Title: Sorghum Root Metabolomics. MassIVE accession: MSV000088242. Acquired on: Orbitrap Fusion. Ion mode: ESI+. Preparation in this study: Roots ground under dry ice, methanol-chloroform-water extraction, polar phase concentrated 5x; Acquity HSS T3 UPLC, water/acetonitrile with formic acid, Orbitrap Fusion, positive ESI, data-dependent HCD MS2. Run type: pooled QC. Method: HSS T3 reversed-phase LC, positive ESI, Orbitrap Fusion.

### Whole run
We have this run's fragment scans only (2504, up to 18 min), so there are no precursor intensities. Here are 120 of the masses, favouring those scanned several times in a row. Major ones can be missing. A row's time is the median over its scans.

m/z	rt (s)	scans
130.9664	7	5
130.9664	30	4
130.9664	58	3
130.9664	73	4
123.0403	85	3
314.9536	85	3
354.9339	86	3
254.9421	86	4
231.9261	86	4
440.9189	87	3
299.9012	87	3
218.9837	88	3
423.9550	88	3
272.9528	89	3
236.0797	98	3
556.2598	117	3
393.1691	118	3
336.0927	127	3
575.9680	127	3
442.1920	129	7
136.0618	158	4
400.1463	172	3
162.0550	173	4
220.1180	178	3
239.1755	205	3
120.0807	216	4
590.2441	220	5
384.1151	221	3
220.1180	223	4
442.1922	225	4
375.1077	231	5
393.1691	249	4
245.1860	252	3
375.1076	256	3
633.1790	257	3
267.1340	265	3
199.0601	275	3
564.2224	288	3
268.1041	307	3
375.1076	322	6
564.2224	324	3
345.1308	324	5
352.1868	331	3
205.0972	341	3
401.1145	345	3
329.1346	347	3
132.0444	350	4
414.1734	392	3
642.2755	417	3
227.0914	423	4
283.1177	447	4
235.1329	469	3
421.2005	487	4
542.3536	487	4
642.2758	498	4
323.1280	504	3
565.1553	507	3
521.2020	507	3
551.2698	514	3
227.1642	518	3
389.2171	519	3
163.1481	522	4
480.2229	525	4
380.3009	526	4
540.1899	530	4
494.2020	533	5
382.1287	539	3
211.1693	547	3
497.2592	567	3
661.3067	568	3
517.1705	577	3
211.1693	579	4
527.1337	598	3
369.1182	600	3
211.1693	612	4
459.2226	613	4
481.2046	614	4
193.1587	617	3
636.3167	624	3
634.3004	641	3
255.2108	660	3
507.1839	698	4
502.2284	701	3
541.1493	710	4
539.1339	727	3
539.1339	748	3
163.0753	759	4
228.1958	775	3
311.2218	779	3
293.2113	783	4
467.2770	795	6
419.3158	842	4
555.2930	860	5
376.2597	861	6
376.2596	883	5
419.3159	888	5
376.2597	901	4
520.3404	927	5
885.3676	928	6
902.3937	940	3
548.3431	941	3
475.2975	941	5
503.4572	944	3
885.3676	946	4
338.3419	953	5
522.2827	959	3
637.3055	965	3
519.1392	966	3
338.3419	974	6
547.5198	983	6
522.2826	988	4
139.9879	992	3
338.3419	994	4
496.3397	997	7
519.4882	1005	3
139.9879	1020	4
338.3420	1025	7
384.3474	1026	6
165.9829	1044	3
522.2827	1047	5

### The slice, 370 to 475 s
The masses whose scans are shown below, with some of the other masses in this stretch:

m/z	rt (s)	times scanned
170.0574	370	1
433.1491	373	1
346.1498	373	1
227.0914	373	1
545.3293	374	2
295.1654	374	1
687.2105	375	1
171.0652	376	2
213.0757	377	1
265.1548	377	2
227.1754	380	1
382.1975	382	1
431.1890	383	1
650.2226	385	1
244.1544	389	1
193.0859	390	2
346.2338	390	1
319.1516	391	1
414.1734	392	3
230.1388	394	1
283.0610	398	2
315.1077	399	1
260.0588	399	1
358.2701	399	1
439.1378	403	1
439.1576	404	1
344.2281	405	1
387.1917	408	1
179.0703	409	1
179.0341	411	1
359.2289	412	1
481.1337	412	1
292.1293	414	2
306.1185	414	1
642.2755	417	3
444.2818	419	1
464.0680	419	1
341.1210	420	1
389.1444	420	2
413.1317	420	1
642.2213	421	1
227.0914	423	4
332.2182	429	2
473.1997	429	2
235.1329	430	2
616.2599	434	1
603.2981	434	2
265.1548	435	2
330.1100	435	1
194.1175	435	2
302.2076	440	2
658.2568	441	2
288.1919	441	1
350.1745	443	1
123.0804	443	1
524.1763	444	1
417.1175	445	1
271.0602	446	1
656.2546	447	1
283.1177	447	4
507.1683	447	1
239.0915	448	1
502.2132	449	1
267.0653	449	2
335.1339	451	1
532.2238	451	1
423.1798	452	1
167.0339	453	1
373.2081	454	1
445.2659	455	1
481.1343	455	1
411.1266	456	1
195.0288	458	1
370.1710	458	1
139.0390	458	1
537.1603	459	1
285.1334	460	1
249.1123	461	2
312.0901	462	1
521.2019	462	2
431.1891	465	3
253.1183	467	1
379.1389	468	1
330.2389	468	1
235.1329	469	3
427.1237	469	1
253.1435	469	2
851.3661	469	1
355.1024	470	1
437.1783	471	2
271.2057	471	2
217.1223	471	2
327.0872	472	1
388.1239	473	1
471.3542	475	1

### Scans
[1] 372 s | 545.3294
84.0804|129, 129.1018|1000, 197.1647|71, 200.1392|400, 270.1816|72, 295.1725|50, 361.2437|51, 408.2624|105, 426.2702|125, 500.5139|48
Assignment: Likely formula C24H44N6O8 ([M+H]+, ion C24H45N6O8+). Class: Carboxylic acids and derivatives.
Peaks: 426.2702 = C20H36N5O5+; 408.2624 = C23H32N6O+•; 361.2437 = C16H33N4O5+; 200.1392 = C9H18N3O2+; 197.1647 = C11H21N2O+; 129.1018 = C6H13N2O+; 84.0804 = C5H10N+

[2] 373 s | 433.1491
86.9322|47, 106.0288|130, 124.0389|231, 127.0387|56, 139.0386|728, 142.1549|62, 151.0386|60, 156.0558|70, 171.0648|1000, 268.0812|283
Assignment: Composition C22H25O9+; not identified further. This ion alone may not settle the call.
Peaks: 171.0648 = C8H11O4+; 151.0386 = C8H7O3+; 139.0386 = C7H7O3+; 127.0387 = C6H7O3+

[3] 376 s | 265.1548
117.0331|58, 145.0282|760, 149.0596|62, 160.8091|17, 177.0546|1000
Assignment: Feruloylputrescine, COc1cc(C=CC(=O)NCCCCN)ccc1O; C14H20N2O3, [M+H]+. No standard was run. Class: Cinnamic acids and derivatives.
Candidates for C14H20N2O3 [M+H]+, with the chance of each: Feruloylputrescine, COc1cc(C=CC(=O)NCCCCN)ccc1O: 0.95; not listed: 0.05
Peaks: 177.0546 = C10H9O3+ feruloyl acylium; 149.0596 = C9H9O2+ (piece *C=Cc1ccc(O)c(OC)c1); 145.0282 = C9H5O2+; 117.0331 = C8H5O+

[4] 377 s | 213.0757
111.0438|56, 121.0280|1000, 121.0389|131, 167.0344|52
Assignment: Likely formula C10H12O5 ([M+H]+, ion C10H13O5+).
Candidates for C10H12O5 [M+H]+, with the chance of each: 2,3-dihydroxypropyl 2-hydroxybenzoate, O=C(OCC(O)CO)c1ccccc1O: 0.10; 2,3-dihydroxypropyl 4-hydroxybenzoate, O=C(OCC(O)CO)c1ccc(O)cc1: 0.04; not listed: 0.86
Peaks: 121.0280 = C7H5O2+ loss of C3H8O3; 111.0438 = C6H7O2+

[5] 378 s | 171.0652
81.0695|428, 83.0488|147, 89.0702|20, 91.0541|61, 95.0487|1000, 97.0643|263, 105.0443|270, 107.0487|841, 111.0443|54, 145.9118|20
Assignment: Likely formula C8H10O4 ([M+H]+, ion C8H11O4+).
Candidates for C8H10O4 [M+H]+, with the chance of each: 1,6-dihydroxy-5-methylcyclohexa-2,4-dienecarboxylic acid, CC1=CC=CC(O)(C(=O)O)C1O: 0.07; 5,6-dihydroxy-3a,4,5,6-tetrahydro-3H-2-benzofuran-1-one, O=C1OCC2CC(O)C(O)C=C12: 0.04; 5-hydroxy-4,10-dioxatricyclo[5.2.1.02,6]decan-3-one, O=C1OC(O)C2C3CCC(O3)C12: 0.03; not listed: 0.86
Peaks: 111.0443 = C6H7O2+ loss of C2H4O2; 107.0487 = C7H7O+ loss of CH2O2 + H2O; 97.0643 = C6H9O+ loss of C2H2O3; 95.0487 = C6H7O+ loss of C2H4O3; 91.0541 = C7H7+ loss of CH4O4; 83.0488 = C5H7O+ loss of C3H4O3; 81.0695 = C6H9+ loss of C2H2O4

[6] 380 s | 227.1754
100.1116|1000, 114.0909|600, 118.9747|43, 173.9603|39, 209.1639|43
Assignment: Composition C12H23N2O2+; not identified further.
Peaks: 209.1639 = C12H21N2O+ loss of H2O; 114.0909 = C6H12NO+; 100.1116 = C6H14N+

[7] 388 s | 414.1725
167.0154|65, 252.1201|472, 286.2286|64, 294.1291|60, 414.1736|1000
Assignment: Likely formula C17H29NO9 ([M+Na]+, ion C17H29NNaO9+). A better scan would help confirm this.
Peaks: 414.1736 = C17H29NNaO9+ precursor; 252.1201 = C11H19NNaO4+

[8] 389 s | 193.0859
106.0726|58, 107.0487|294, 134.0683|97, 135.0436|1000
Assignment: Likely formula C11H12O3 ([M+H]+, ion C11H13O3+).
Candidates for C11H12O3 [M+H]+, with the chance of each: Piperonyl acetone, CC(=O)CCc1ccc2c(c1)OCO2: 0.34; Helional, CC(C=O)Cc1ccc2c(c1)OCO2: 0.06; not listed: 0.60
Peaks: 135.0436 = C8H7O2+ loss of C3H6O; 107.0487 = C7H7O+ loss of C4H6O2

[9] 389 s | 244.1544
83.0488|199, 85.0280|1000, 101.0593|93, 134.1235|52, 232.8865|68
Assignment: Composition C12H22NO4+; not identified further.
Peaks: 101.0593 = C5H9O2+; 85.0280 = C4H5O2+; 83.0488 = C5H7O+

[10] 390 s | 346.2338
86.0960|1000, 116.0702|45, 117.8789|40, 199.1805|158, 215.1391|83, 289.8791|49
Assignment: Likely formula C16H31N3O5 ([M+H]+, ion C16H32N3O5+). Class: Polypeptides.
Peaks: 215.1391 = C10H19N2O3+; 199.1805 = C11H23N2O+; 116.0702 = C5H10NO2+; 86.0960 = C5H12N+

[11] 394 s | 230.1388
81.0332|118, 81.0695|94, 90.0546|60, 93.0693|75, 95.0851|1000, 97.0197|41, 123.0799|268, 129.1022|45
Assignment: Composition C11H20NO4+; not identified further. Class: Carboxylic acids and derivatives.
Peaks: 123.0799 = C8H11O+; 95.0851 = C7H11+; 93.0693 = C7H9+; 90.0546 = C3H8NO2+; 81.0695 = C6H9+; 81.0332 = C5H5O+

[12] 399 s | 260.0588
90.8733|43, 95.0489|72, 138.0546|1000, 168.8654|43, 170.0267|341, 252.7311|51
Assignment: Likely formula C10H13NO5S ([M+H]+, ion C10H14NO5S+).
Peaks: 170.0267 = C7H8NO2S+ loss of C3H6O3; 138.0546 = C7H8NO2+; 95.0489 = C6H7O+

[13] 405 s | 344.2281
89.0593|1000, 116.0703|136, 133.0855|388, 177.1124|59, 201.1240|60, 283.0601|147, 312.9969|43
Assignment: heptaethylene glycol, OCCOCCOCCOCCOCCOCCOCCO; C14H30O8, [M+NH4]+. No standard was run. Class: Organooxygen compounds.
Candidates for C14H30O8 [M+NH4]+, with the chance of each: heptaethylene glycol, OCCOCCOCCOCCOCCOCCOCCO: 0.91; not listed: 0.09
Peaks: 177.1124 = C8H17O4+ (piece *CCOCCOCCOCCO); 133.0855 = C6H13O3+ (piece *CCOCCOCCO); 89.0593 = C4H9O2+ (piece *CCOCCO)

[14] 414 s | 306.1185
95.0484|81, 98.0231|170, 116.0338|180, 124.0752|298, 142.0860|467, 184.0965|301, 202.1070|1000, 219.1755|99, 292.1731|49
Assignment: Composition C12H20NO8+; not identified further.
Peaks: 202.1070 = C9H16NO4+; 184.0965 = C9H14NO3+; 142.0860 = C7H12NO2+; 124.0752 = C7H10NO+; 116.0338 = C4H6NO3+; 98.0231 = C4H4NO2+; 95.0484 = C6H7O+

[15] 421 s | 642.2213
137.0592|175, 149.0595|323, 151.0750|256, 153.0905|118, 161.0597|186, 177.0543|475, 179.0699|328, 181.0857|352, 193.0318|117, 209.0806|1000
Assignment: Small ions: 153.0905 C9H13O2+, 151.0750 C9H11O2+, 137.0592 C8H9O2+.

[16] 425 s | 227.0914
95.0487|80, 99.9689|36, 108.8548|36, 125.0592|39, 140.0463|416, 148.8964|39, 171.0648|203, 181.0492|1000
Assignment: Composition C11H15O5+; not identified further. Class: Organooxygen compounds.
Peaks: 181.0492 = C9H9O4+ loss of C2H6O; 171.0648 = C8H11O4+ loss of C3H4O; 140.0463 = C7H8O3+•; 95.0487 = C6H7O+

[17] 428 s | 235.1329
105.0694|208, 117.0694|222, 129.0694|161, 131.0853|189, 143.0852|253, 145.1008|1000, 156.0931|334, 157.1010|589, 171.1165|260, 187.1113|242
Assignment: Likely formula C14H18O3 ([M+H]+, ion C14H19O3+).
Candidates for C14H18O3 [M+H]+, with the chance of each: Pterosin G, Cc1cc2c(c(C)c1CCO)C(=O)C(CO)C2: 0.07; CC1=CC2CC(C)(C)C(O)C2C2=C1COC2=O: 0.04; not listed: 0.89
Peaks: 187.1113 = C13H15O+ loss of CH4O2; 171.1165 = C13H15+ loss of CH2O2 + H2O; 157.1010 = C12H13+ loss of C2H6O3; 156.0931 = C12H12+•; 145.1008 = C11H13+ loss of C3H6O3; 143.0852 = C11H11+ loss of C3H8O3; 131.0853 = C10H11+; 129.0694 = C10H9+; 117.0694 = C9H9+; 105.0694 = C8H9+

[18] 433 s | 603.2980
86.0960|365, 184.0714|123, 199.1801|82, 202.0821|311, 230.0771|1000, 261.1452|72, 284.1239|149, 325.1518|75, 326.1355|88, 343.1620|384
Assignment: Likely formula C25H42N6O11 ([M+H]+, ion C25H43N6O11+). Class: Carboxylic acids and derivatives.
Peaks: 343.1620 = C16H25NO7+•; 284.1239 = C12H18N3O5+; 261.1452 = C12H17N6O+; 230.0771 = C8H12N3O5+; 202.0821 = C7H12N3O4+; 199.1801 = C11H23N2O+; 184.0714 = C7H10N3O3+; 86.0960 = C5H12N+

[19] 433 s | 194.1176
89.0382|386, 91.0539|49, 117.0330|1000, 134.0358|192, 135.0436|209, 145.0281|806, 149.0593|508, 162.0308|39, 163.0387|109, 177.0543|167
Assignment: Composition C11H16NO2+; not identified further.
Peaks: 149.0593 = C9H9O2+ loss of C2H7N; 135.0436 = C8H7O2+ loss of C3H9N; 134.0358 = C8H6O2+•; 117.0330 = C8H5O+; 91.0539 = C7H7+; 89.0382 = C7H5+

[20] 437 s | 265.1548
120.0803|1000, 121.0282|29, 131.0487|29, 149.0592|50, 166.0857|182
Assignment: Likely formula C14H20N2O3 ([M+H]+, ion C14H21N2O3+). Class: Carboxylic acids and derivatives.
Peaks: 166.0857 = C9H12NO2+ loss of C5H9NO; 149.0592 = C9H9O2+; 120.0803 = C8H10N+

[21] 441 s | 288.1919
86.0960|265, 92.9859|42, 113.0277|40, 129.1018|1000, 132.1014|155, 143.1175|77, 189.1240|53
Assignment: Likely formula C13H25N3O4 ([M+H]+, ion C13H26N3O4+).
Candidates for C13H25N3O4 [M+H]+, with the chance of each: Gly-Val-Leu, CC(C)CC(NC(=O)C(NC(=O)CN)C(C)C)C(=O)O: 0.32; Gly-Val-Ile, CCC(C)C(NC(=O)C(NC(=O)CN)C(C)C)C(=O)O: 0.07; not listed: 0.61
Peaks: 143.1175 = C7H15N2O+; 132.1014 = C6H14NO2+; 129.1018 = C6H13N2O+; 86.0960 = C5H12N+

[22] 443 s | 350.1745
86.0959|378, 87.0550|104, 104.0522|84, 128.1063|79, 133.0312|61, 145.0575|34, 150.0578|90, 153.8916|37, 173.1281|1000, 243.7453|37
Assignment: Likely formula C14H27N3O5S ([M+H]+, ion C14H28N3O5S+). Class: Carboxylic acids and derivatives.
Candidates for C14H27N3O5S [M+H]+, with the chance of each: Ser-Ile-Met, CCC(C)C(NC(=O)C(N)CO)C(=O)NC(CCSC)C(=O)O: 0.11; Ser-Leu-Met, CSCCC(NC(=O)C(CC(C)C)NC(=O)C(N)CO)C(=O)O: 0.06; not listed: 0.83
Peaks: 173.1281 = C8H17N2O2+; 150.0578 = C5H12NO2S+; 133.0312 = C5H9O2S+; 128.1063 = C7H14NO+; 104.0522 = C4H10NS+; 87.0550 = C3H7N2O+; 86.0959 = C5H12N+

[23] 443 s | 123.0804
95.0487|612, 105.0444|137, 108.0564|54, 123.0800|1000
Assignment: Likely formula C8H10O ([M+H]+, ion C8H11O+).
Candidates for C8H10O [M+H]+, with the chance of each: Ethyl phenyl ether, CCOc1ccccc1: 0.28; 3-Ethylphenol, CCc1cccc(O)c1: 0.05; 4-Ethylphenol, CCc1ccc(O)cc1: 0.03; not listed: 0.64
Peaks: 123.0800 = C8H11O+ precursor; 95.0487 = C6H7O+ loss of C2H4

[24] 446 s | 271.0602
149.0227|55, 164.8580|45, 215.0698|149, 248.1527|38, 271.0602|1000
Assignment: Composition C15H11O5+; not identified further.
Peaks: 271.0602 = C15H11O5+ precursor; 215.0698 = C13H11O3+ loss of C2O2; 149.0227 = C8H5O3+

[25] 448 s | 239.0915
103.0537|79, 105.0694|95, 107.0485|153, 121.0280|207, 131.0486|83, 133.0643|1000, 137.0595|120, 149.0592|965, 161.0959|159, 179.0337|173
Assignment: Likely formula C12H14O5 ([M+H]+, ion C12H15O5+).
Peaks: 179.0337 = C9H7O4+ loss of C3H8O; 161.0959 = C11H13O+ loss of CH2O4; 149.0592 = C9H9O2+ loss of C3H6O3; 137.0595 = C8H9O2+; 133.0643 = C9H9O+; 131.0486 = C9H7O+; 121.0280 = C7H5O2+; 107.0485 = C7H7O+; 105.0694 = C8H9+; 103.0537 = C8H7+

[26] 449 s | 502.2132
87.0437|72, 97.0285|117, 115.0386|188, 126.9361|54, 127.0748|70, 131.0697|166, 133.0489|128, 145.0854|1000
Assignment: Composition C19H36NO14+; not identified further.
Peaks: 145.0854 = C7H13O3+; 133.0489 = C5H9O4+; 131.0697 = C6H11O3+; 127.0748 = C7H11O2+; 115.0386 = C5H7O3+; 97.0285 = C5H5O2+; 87.0437 = C4H7O2+

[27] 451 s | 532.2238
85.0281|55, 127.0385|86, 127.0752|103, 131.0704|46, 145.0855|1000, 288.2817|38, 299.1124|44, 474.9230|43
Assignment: Likely formula C20H34O15 ([M+NH4]+, ion C20H38NO15+).
Peaks: 145.0855 = C7H13O3+; 131.0704 = C6H11O3+; 127.0752 = C7H11O2+; 127.0385 = C6H7O3+; 85.0281 = C4H5O2+

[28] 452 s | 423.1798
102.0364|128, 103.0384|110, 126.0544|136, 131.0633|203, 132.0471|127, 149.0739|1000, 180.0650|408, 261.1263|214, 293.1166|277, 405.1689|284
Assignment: Likely formula C17H30N2O8S ([M+H]+, ion C17H31N2O8S+).
Candidates for C17H30N2O8S [M+H]+, with the chance of each: CC(C)(CO)C(O)C(=O)NCCC(=O)NCCSC(=O)CC(O)CCC(=O)O: 0.11; CC(O)(CC(=O)O)CC(=O)SCCNC(=O)CCNC(=O)C(O)C(C)(C)CO (in silico): 0.05; not listed: 0.84
Peaks: 405.1689 = C17H29N2O7S+ loss of H2O; 261.1263 = C11H21N2O3S+; 180.0650 = C9H10NO3+; 149.0739 = C5H13N2OS+; 132.0471 = C5H10NOS+; 131.0633 = C5H11N2S+; 126.0544 = C6H8NO2+; 103.0384 = C4H7O3+; 102.0364 = C4H8NS+

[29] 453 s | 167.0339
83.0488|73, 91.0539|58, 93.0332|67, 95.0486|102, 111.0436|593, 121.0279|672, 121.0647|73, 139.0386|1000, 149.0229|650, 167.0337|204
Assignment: Likely formula C8H6O4 ([M+H]+, ion C8H7O4+).
Candidates for C8H6O4 [M+H]+, with the chance of each: 4,5-dihydroxyphthalaldehyde, O=Cc1cc(O)c(O)cc1C=O: 0.46; 2-(3,4-dioxocyclohexa-1,5-dien-1-yl)acetic acid, O=C(O)CC1=CC(=O)C(=O)C=C1: 0.03; not listed: 0.51
Peaks: 167.0337 = C8H7O4+ precursor; 149.0229 = C8H5O3+ loss of H2O; 139.0386 = C7H7O3+ loss of CO; 121.0279 = C7H5O2+ loss of CH2O2; 111.0436 = C6H7O2+ loss of C2O2; 95.0486 = C6H7O+ loss of C2O3; 93.0332 = C6H5O+ loss of C2H2O3; 83.0488 = C5H7O+ loss of C3O3

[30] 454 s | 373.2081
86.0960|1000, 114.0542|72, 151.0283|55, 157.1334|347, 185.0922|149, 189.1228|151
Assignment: Likely formula C16H28N4O6 ([M+H]+, ion C16H29N4O6+).
Peaks: 189.1228 = C8H17N2O3+; 185.0922 = C8H13N2O3+; 157.1334 = C8H17N2O+; 114.0542 = C5H8NO2+; 86.0960 = C5H12N+

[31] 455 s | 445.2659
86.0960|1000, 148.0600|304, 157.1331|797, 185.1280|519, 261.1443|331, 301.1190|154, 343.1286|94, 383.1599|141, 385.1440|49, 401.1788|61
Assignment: Likely formula C20H36N4O7 ([M+H]+, ion C20H37N4O7+).
Peaks: 261.1443 = C11H21N2O5+; 185.1280 = C9H17N2O2+; 157.1331 = C8H17N2O+; 148.0600 = C5H10NO4+; 86.0960 = C5H12N+

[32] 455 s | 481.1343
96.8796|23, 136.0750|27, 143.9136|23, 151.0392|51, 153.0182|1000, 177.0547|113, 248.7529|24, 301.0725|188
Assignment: Composition C22H25O12+; not identified further.
Peaks: 177.0547 = C10H9O3+; 153.0182 = C7H5O4+; 151.0392 = C8H7O3+

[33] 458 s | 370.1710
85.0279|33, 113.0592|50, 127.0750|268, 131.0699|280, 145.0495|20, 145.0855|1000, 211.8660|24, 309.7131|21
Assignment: Ion formula probably C14H28NO10+.
Peaks: 145.0855 = C7H13O3+; 131.0699 = C6H11O3+; 127.0750 = C7H11O2+; 113.0592 = C6H9O2+

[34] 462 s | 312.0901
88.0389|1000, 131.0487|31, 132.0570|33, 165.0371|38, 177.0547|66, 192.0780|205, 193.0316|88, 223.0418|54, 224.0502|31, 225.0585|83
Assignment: Ion formula probably C14H18NO5S+.
Peaks: 223.0418 = C11H11O3S+ loss of C3H7NO2; 193.0316 = C10H9O2S+; 192.0780 = C11H12O3+•; 177.0547 = C10H9O3+; 88.0389 = C3H6NO2+

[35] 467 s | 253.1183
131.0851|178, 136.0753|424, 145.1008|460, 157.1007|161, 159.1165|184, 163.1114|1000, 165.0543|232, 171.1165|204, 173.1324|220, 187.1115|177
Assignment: Likely formula C12H16N2O4 ([M+H]+, ion C12H17N2O4+).
Candidates for C12H16N2O4 [M+H]+, with the chance of each: CC(N)C(=O)NC(Cc1ccc(O)cc1)C(=O)O: 0.15; not listed: 0.85
Peaks: 165.0543 = C9H9O3+ loss of C3H8N2O; 163.1114 = C11H15O+ loss of CH2N2O3; 145.1008 = C11H13+; 136.0753 = C8H10NO+; 131.0851 = C10H11+

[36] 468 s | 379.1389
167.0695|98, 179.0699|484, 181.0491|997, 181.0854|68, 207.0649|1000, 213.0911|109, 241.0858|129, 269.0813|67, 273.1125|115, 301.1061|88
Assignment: Likely formula C19H22O8 ([M+H]+, ion C19H23O8+).
Candidates for C19H22O8 [M+H]+, with the chance of each: COc1cc(C(=O)C(CO)c2cc(OC)c(O)c(OC)c2)cc(OC)c1O: 0.18; COc1cc(C(=O)C(CO)Oc2c(OC)cccc2OC)cc(OC)c1O: 0.07; not listed: 0.75
Peaks: 301.1061 = C17H17O5+ loss of C2H6O3; 241.0858 = C15H13O3+; 213.0911 = C14H13O2+; 207.0649 = C11H11O4+; 181.0854 = C10H13O3+; 181.0491 = C9H9O4+; 179.0699 = C10H11O3+; 167.0695 = C9H11O3+

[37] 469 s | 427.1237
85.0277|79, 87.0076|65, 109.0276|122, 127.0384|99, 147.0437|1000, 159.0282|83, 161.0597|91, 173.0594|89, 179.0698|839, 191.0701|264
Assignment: Composition C19H23O11+; not identified further.
Peaks: 191.0701 = C11H11O3+; 179.0698 = C10H11O3+; 173.0594 = C11H9O2+; 161.0597 = C10H9O2+; 159.0282 = C6H7O5+; 147.0437 = C9H7O2+; 127.0384 = C6H7O3+; 109.0276 = C6H5O2+; 87.0076 = C3H3O3+; 85.0277 = C4H5O2+

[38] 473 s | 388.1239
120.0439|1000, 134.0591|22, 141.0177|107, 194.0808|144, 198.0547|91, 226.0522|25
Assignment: Composition C16H22NO10+; not identified further.
Peaks: 198.0547 = C12H8NO2+; 194.0808 = C10H12NO3+; 141.0177 = C6H5O4+; 120.0439 = C7H6NO+

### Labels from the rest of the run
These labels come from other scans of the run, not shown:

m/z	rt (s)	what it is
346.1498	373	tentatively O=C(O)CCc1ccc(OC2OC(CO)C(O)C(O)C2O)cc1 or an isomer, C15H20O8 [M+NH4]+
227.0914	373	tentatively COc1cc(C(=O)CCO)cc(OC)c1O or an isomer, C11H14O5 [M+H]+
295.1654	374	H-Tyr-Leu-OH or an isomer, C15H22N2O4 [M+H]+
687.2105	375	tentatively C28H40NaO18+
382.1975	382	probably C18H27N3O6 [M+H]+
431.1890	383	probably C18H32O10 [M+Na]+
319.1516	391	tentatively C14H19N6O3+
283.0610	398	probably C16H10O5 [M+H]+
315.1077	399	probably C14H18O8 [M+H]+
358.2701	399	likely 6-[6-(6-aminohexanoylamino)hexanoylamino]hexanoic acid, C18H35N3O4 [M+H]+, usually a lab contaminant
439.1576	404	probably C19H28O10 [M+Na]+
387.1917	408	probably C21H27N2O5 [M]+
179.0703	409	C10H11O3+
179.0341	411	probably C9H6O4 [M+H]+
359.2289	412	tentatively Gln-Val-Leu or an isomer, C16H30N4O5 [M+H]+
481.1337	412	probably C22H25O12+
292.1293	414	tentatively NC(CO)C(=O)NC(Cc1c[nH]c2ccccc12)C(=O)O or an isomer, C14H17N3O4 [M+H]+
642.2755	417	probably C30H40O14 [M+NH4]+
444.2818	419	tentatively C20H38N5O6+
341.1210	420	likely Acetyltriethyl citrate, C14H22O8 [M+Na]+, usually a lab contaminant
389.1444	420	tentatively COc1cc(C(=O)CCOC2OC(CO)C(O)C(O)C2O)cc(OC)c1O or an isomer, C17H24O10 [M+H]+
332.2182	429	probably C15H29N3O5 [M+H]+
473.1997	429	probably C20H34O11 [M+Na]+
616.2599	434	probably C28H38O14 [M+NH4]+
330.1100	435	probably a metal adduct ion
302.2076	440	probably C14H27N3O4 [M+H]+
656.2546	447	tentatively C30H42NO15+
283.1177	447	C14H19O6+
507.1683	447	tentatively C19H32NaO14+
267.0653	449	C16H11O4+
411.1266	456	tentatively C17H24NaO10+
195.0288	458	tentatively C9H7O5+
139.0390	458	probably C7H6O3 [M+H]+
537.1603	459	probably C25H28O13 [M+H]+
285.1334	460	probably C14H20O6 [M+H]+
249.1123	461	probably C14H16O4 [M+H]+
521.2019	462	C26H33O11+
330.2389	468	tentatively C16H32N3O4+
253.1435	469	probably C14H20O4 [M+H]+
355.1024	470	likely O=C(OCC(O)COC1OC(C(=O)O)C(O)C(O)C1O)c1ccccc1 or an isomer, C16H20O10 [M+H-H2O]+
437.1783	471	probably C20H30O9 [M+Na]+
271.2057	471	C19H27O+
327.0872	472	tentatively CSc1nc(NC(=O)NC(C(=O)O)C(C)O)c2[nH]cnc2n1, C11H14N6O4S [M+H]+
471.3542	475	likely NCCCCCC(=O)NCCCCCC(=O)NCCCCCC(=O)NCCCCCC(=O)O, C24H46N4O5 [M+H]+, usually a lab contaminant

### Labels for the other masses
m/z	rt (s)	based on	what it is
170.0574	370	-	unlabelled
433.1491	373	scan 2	probably C22H25O9+
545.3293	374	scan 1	probably C24H44N6O8 [M+H]+
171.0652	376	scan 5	probably C8H10O4 [M+H]+
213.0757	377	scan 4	probably C10H12O5 [M+H]+
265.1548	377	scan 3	Feruloylputrescine, C14H20N2O3 [M+H]+
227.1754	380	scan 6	C12H23N2O2+
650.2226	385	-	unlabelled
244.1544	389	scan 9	C12H22NO4+
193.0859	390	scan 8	probably C11H12O3 [M+H]+
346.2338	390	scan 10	probably C16H31N3O5 [M+H]+
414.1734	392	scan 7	probably C17H29NO9 [M+Na]+
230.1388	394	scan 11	C11H20NO4+
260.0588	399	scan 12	probably C10H13NO5S [M+H]+
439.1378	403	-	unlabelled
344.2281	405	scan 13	heptaethylene glycol, C14H30O8 [M+NH4]+, usually a lab contaminant
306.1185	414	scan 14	C12H20NO8+
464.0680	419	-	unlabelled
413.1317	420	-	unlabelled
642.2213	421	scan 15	unlabelled
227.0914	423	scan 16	C11H15O5+
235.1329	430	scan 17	probably C14H18O3 [M+H]+
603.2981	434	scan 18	probably C25H42N6O11 [M+H]+
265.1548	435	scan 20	probably C14H20N2O3 [M+H]+
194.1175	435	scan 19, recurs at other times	C11H16NO2+ (perhaps background, or a peak's tail)
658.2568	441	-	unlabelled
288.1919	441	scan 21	probably C13H25N3O4 [M+H]+
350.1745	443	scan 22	probably C14H27N3O5S [M+H]+
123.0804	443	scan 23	probably C8H10O [M+H]+
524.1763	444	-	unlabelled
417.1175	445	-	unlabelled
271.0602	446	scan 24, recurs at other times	C15H11O5+ (perhaps background, or a peak's tail)
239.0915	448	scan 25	probably C12H14O5 [M+H]+
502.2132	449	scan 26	C19H36NO14+
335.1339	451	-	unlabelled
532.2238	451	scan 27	probably C20H34O15 [M+NH4]+
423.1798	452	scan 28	probably C17H30N2O8S [M+H]+
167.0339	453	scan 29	probably C8H6O4 [M+H]+
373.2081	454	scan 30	probably C16H28N4O6 [M+H]+
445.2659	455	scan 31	probably C20H36N4O7 [M+H]+
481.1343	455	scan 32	C22H25O12+
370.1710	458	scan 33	tentatively C14H28NO10+
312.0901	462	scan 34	tentatively C14H18NO5S+
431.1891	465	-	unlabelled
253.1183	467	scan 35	probably C12H16N2O4 [M+H]+
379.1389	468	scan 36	probably C19H22O8 [M+H]+
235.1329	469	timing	probably [M+H-H2O]+ of the molecule that gives 253.1435 (C14H20O4)
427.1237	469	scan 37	C19H23O11+
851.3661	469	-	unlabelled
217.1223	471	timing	probably [M+H-2H2O]+ of the molecule that gives 253.1435 (C14H20O4)
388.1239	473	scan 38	C16H22NO10+

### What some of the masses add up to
- At 469 s, 3 masses probably come from one molecule, C14H20O4: 253.1435 [M+H]+, 235.1329 [M+H-H2O]+ and 217.1223 [M+H-2H2O]+.